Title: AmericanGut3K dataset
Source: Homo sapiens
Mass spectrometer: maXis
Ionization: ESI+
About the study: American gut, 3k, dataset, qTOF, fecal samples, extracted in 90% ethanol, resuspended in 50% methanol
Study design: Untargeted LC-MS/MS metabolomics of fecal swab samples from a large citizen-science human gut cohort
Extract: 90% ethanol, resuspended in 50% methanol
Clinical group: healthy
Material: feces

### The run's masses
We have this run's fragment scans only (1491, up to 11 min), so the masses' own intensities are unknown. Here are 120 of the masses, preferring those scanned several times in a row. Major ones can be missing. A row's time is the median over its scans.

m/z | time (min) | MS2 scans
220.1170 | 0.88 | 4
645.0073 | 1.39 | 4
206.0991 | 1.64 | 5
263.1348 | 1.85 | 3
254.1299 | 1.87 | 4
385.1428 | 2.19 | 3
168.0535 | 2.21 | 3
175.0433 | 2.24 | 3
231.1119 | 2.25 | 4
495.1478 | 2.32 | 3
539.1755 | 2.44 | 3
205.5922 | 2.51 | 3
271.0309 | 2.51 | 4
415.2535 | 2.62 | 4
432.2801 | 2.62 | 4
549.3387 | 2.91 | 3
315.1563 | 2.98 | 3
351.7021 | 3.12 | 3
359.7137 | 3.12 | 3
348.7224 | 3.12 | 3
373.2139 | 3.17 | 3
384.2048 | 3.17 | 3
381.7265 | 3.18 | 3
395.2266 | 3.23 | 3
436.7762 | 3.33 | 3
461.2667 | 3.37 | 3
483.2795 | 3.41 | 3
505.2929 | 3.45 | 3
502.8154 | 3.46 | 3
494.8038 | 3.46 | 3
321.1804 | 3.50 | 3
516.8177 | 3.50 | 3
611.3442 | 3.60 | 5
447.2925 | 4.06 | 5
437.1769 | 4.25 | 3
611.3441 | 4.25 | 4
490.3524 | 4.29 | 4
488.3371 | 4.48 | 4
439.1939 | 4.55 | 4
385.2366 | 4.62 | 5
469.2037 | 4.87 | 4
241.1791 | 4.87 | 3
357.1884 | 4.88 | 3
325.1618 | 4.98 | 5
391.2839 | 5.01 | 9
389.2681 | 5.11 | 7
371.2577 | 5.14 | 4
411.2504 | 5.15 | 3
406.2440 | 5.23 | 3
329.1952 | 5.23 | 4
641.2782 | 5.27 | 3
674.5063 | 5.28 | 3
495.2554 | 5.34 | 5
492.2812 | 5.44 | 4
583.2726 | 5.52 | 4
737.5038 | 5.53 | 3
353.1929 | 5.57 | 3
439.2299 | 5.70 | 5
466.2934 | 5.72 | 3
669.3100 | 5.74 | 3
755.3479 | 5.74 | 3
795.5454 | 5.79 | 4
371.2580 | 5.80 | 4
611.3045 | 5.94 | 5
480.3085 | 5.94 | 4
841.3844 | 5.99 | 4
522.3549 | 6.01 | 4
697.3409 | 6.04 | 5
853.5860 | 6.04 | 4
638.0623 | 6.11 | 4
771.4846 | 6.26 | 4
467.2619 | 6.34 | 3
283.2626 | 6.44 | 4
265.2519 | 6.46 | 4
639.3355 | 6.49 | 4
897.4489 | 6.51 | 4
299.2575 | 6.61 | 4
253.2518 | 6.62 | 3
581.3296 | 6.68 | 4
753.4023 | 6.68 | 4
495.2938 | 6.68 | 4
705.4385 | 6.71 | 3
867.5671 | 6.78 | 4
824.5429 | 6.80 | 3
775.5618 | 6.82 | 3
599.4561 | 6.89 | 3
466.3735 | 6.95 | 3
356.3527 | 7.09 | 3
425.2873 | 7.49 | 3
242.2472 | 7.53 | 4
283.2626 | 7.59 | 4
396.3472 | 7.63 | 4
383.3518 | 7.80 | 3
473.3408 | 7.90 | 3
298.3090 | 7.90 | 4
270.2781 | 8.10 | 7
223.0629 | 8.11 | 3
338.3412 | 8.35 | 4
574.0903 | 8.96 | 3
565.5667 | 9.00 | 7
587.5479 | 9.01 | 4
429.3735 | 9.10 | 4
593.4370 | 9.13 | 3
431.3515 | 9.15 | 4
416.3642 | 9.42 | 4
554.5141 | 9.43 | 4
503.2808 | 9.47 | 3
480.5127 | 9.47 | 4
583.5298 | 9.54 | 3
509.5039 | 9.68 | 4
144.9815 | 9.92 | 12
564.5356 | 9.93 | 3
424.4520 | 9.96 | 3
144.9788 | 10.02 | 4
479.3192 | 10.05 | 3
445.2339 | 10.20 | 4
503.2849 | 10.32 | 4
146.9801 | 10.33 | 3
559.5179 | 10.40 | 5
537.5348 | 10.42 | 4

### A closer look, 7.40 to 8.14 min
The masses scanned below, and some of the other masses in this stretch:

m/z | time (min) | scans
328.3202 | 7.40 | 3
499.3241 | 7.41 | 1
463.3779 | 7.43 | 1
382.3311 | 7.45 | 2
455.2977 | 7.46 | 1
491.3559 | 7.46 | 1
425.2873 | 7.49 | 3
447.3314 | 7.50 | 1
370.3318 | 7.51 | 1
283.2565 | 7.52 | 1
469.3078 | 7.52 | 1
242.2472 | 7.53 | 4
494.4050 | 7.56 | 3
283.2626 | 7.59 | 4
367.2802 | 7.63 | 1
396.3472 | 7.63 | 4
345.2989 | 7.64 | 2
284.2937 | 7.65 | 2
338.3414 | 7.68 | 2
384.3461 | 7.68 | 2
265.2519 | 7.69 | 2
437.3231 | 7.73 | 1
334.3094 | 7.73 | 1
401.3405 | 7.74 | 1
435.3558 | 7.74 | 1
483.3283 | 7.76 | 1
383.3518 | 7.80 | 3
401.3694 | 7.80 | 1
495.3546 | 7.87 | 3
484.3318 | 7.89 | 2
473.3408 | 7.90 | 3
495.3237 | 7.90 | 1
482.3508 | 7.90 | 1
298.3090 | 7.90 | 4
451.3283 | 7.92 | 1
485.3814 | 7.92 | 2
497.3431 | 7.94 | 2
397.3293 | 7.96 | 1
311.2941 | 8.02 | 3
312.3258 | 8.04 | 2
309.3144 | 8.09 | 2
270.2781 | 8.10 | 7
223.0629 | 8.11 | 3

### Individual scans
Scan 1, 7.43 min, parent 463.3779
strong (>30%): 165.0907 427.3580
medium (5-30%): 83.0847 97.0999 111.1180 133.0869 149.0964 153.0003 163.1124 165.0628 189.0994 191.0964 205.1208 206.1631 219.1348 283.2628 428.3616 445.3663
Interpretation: Composition C29H51O4+; not identified further. This scan alone may not settle the call.

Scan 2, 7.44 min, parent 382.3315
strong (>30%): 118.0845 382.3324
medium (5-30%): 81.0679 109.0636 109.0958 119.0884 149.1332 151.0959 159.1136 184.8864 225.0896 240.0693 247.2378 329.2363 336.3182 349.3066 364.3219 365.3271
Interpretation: Formula candidates: C23H44NO3+ 0.61. The first would be C23H43NO3 as [M+H]+. Under C23H44NO3+: assigned product ions: 118.0845 C5H12NO2+, 109.0636 C7H9O+. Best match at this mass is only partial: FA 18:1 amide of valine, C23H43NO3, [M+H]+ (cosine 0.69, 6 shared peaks).

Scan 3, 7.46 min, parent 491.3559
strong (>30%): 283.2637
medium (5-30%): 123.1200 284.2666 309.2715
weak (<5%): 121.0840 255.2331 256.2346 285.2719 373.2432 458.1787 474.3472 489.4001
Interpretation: Composition C26H51O8+; not identified further. This scan alone may not settle the call.

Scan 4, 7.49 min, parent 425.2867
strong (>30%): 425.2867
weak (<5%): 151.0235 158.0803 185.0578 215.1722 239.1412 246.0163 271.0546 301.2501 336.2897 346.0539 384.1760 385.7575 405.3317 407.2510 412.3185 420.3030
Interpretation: Best ion formula, uncertain: C22H42NaO6+. This scan alone may not settle the call.

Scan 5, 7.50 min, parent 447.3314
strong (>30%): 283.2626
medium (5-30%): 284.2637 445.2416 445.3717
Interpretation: Best ion formula, uncertain: C24H47O7+. This scan alone may not settle the call.
Fragment ions:
- 283.2626 C18H35O2+
Ranked candidates for C24H46O7 [M+H]+:
- 2-[2-[2-(2-hexadecanoyloxyethoxy)ethoxy]ethoxy]acetic acid, CCCCCCCCCCCCCCCC(=O)OCCOCCOCCOCC(=O)O (0.15)
- CCCCCCC(O)CCCCCCCCCCC(=O)OC(CO)C1OCC(O)C1O (0.03)
- CCCCCCCCCCCCCCCC(=O)OCCOCC(O)C1OCC(O)C1O (0.03)
- not listed (0.79)

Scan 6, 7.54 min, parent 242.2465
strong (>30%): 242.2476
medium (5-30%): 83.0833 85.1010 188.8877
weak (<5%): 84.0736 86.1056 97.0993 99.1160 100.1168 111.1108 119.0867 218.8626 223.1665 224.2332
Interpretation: Best ion formula, uncertain: C15H32NO+.

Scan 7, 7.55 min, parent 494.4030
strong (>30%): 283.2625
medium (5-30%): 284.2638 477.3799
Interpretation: Composition C26H56NO7+; not identified further. Much of the strong signal is not assigned to this ion.

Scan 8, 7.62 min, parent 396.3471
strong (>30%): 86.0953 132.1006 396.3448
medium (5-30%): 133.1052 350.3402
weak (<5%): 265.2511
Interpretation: C24H46NO3+; most likely C24H45NO3 as [M+H]+. No structure assigned. Likely class: Carboxylic acids and derivatives.
Fragment ions:
- 86.0953 C5H12N+
- 132.1006 C6H14NO2+
- 265.2511 C18H33O+
- 350.3402 C23H44NO+ (loss of CH2O2)
- 396.3448 precursor

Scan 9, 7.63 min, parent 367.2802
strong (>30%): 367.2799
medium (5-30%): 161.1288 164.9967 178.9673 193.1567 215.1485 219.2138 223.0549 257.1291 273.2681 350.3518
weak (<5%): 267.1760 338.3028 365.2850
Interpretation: Best ion formula, uncertain: C20H40NaO4+. This scan alone may not settle the call.

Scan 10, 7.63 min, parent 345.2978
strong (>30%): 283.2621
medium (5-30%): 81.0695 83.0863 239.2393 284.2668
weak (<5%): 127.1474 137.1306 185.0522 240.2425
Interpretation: [M+H]+ of C20H40O4; a weak lead is 2-(2-hydroxyethoxy)ethyl hexadecanoate, CCCCCCCCCCCCCCCC(=O)OCCOCCO or something close to it. Likely class: Fatty Acyls. This scan alone may not settle the call.
Fragment ions:
- 81.0695 C6H9+
- 127.1474 C9H19+
- 137.1306 C10H17+
- 283.2621 C18H35O2+ (loss of C2H6O2)

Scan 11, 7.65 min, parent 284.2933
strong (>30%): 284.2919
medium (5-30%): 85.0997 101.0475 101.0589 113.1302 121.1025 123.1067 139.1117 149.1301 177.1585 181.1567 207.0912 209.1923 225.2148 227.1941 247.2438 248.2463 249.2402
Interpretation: Best ion formula, uncertain: C18H38NO+.

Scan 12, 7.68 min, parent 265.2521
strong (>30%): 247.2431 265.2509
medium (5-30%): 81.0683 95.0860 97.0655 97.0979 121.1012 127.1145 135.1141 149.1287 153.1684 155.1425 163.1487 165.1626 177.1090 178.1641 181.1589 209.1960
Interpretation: Composition C18H33O+; not identified further.

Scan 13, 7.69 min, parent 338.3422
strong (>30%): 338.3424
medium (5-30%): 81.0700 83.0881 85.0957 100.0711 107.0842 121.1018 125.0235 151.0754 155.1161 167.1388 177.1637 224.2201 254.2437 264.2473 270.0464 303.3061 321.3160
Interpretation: Fragments with one fitting formula: 125.0235 C6H5O3+, 107.0842 C8H11+, 81.0700 C6H9+.

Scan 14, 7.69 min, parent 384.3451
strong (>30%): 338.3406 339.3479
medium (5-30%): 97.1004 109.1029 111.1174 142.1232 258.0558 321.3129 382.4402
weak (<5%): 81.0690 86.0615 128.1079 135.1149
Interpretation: C23H46NO3+; most likely C23H45NO3 as [M+H]+. No structure assigned.
Fragment ions:
- 81.0690 C6H9+
- 97.1004 C7H13+
- 135.1149 C10H15+
- 321.3129 C22H41O+ (loss of CH5NO2)
- 338.3406 C22H44NO+ (loss of CH2O2)

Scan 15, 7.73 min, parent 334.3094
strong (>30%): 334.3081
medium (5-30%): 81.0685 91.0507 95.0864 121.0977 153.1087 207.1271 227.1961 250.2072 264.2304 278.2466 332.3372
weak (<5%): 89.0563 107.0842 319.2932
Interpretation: Composition C22H40NO+; not identified further. This scan alone may not settle the call.

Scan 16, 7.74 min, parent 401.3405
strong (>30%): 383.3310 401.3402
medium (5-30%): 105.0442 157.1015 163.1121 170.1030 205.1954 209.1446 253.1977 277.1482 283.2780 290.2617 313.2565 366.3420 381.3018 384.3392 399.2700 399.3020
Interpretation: Composition C27H45O2+; not identified further. This scan alone may not settle the call.

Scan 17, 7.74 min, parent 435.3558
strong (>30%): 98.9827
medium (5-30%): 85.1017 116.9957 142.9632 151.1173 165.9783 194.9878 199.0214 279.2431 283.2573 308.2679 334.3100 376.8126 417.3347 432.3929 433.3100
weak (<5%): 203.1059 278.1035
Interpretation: Tentatively Tris(2-ethylhexyl)phosphate, CCCCC(CC)COP(=O)(OCC(CC)CCCC)OCC(CC)CCCC (C24H51O4P, [M+H]+). Likely class: Organic phosphoric acids and derivatives. This scan alone may not settle the call.
Fragment ions:
- 85.1017 C6H13+
- 98.9827 H4O4P+
Ranked candidates for C24H51O4P [M+H]+:
- Tris(2-ethylhexyl)phosphate, CCCCC(CC)COP(=O)(OCC(CC)CCCC)OCC(CC)CCCC (0.55)
- not listed (0.45)

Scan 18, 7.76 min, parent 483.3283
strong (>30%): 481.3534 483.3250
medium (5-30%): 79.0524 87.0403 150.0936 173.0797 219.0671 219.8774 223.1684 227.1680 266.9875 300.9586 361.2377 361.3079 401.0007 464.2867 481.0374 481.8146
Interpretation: Best ion formula, uncertain: C25H48NaO7+. This ion alone may not settle the call. Much of the strong signal is not assigned to this ion.

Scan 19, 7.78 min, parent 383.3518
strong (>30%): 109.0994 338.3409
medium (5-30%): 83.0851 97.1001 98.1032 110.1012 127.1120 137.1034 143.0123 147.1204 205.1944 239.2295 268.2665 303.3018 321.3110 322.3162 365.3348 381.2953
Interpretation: C24H47O3+; most likely C24H46O3 as [M+H]+. No structure assigned.
Fragment ions:
- 83.0851 C6H11+
- 97.1001 C7H13+
- 109.0994 C8H13+
- 127.1120 C8H15O+
- 205.1944 C15H25+
- 303.3018 C22H39+
- 321.3110 C22H41O+ (loss of C2H6O2)

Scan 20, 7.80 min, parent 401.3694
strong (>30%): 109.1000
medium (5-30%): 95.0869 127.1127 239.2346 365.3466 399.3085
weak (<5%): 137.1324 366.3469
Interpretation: Mass differences fit 2 H2O to 365.3466. Fragments with one fitting formula: 109.1000 C8H13+.

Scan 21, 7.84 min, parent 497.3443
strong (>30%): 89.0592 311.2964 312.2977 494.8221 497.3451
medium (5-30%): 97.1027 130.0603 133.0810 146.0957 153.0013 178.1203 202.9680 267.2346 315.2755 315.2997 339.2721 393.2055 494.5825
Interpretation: Best ion formula, uncertain: C28H49O7+. This scan alone may not settle the call.

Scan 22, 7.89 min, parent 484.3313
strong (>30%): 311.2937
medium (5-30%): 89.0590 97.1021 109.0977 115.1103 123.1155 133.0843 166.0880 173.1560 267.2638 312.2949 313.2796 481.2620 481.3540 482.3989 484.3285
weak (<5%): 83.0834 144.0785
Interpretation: Fragments with one fitting formula: 123.1155 C9H15+, 89.0590 C4H9O2+.

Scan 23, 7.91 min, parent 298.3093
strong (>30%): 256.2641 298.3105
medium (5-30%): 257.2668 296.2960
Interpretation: Composition C19H40NO+; not identified further. This scan alone may not settle the call.

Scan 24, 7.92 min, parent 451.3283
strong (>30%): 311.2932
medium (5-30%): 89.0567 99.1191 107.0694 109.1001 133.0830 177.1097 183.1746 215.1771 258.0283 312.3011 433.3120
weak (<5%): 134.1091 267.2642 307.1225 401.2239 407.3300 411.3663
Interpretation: Fragments with one fitting formula: 109.1001 C8H13+, 107.0694 C4H11O3+.

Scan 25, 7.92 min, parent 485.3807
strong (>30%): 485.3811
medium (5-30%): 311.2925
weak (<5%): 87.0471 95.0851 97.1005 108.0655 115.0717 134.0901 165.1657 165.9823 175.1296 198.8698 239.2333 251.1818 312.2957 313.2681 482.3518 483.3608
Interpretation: Best ion formula, uncertain: C28H53O6+. This scan alone may not settle the call.
Fragment ions:
- 95.0851 C7H11+
- 97.1005 C7H13+
- 311.2925 C20H39O2+
- 485.3811 precursor
Ranked candidates for C28H52O6 [M+H]+:
- C=C(C)C(=O)OCCOCCOCCOC(=O)CCCCCCCCCCCCCCCCC (0.20)
- not listed (0.80)

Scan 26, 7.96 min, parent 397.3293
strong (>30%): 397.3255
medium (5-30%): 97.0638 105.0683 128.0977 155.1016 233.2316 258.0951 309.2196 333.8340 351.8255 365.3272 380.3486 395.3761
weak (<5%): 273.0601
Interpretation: Composition C22H46NaO4+; not identified further. This ion alone may not settle the call.

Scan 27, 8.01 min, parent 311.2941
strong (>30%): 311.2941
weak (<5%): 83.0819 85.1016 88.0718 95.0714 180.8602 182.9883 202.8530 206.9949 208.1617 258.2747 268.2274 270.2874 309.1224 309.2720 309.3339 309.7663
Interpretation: Composition C20H39O2+; not identified further.

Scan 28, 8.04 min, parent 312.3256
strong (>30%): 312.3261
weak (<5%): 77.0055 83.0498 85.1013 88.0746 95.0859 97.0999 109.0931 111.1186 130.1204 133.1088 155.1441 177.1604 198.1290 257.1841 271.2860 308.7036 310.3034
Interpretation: C20H42NO+; most likely C20H41NO as [M+H]+. No structure assigned.

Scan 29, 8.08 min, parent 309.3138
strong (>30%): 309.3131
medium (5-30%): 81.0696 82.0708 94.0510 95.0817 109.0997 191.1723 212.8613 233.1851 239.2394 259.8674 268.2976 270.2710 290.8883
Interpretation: Best ion formula, uncertain: C21H41O+. This scan alone may not settle the call.

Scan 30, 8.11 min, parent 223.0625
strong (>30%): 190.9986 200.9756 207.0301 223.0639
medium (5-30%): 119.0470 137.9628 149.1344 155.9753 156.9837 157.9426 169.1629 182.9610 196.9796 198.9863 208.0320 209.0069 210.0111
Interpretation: Best ion formula, uncertain: C9H19S3+. This scan alone may not settle the call. Much of the strong signal is not assigned to this ion.

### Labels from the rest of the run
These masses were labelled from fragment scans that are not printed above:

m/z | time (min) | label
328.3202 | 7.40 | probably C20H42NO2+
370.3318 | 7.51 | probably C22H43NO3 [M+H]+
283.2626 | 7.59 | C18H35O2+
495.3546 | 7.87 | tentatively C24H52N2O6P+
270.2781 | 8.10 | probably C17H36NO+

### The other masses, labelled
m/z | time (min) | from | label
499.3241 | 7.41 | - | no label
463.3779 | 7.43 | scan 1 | probably C29H51O4+
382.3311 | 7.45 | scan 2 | no label
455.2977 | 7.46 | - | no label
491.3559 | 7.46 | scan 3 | probably C26H51O8+
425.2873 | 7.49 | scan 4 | tentatively C22H42NaO6+
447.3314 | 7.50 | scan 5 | tentatively C24H47O7+
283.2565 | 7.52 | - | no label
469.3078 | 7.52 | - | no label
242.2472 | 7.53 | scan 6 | tentatively C15H32NO+
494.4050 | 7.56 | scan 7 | probably C26H56NO7+ (the spectrum may be mixed)
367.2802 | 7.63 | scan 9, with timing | probably [M+Na]+ of the molecule that gives 345.2989 (tentatively 2-(2-hydroxyethoxy)ethyl hexadecanoate or an isomer), usually a lab contaminant
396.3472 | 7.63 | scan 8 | probably C24H45NO3 [M+H]+
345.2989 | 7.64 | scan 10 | tentatively 2-(2-hydroxyethoxy)ethyl hexadecanoate or an isomer, C20H40O4 [M+H]+, usually a lab contaminant
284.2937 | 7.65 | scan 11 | tentatively C18H38NO+
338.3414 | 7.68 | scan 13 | no label
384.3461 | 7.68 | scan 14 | probably C23H45NO3 [M+H]+
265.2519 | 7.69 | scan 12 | probably C18H33O+
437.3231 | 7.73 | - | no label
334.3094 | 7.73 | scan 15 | probably C22H40NO+
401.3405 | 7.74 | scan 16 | probably C27H45O2+
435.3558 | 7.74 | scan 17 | tentatively Tris(2-ethylhexyl)phosphate, C24H51O4P [M+H]+, usually a lab contaminant
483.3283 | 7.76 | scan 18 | tentatively C25H48NaO7+ (the spectrum may be mixed)
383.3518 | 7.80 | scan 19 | probably C24H46O3 [M+H]+
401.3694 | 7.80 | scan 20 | no label
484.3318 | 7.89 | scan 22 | no label
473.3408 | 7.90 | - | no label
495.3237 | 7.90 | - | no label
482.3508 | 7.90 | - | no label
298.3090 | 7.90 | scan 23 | probably C19H40NO+
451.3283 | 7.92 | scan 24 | no label
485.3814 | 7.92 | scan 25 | tentatively C28H53O6+
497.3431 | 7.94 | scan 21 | tentatively C28H49O7+
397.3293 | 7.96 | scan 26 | probably C22H46NaO4+
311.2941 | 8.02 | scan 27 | probably C20H39O2+
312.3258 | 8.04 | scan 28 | probably C20H41NO [M+H]+
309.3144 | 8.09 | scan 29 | tentatively C21H41O+
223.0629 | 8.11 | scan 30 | tentatively C9H19S3+ (the spectrum may be mixed)

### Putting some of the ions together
- At 7.64 min, 2 masses probably come from one molecule, tentatively 2-(2-hydroxyethoxy)ethyl hexadecanoate or an isomer (C20H40O4), usually a lab contaminant: 345.2989 [M+H]+ and 367.2802 [M+Na]+.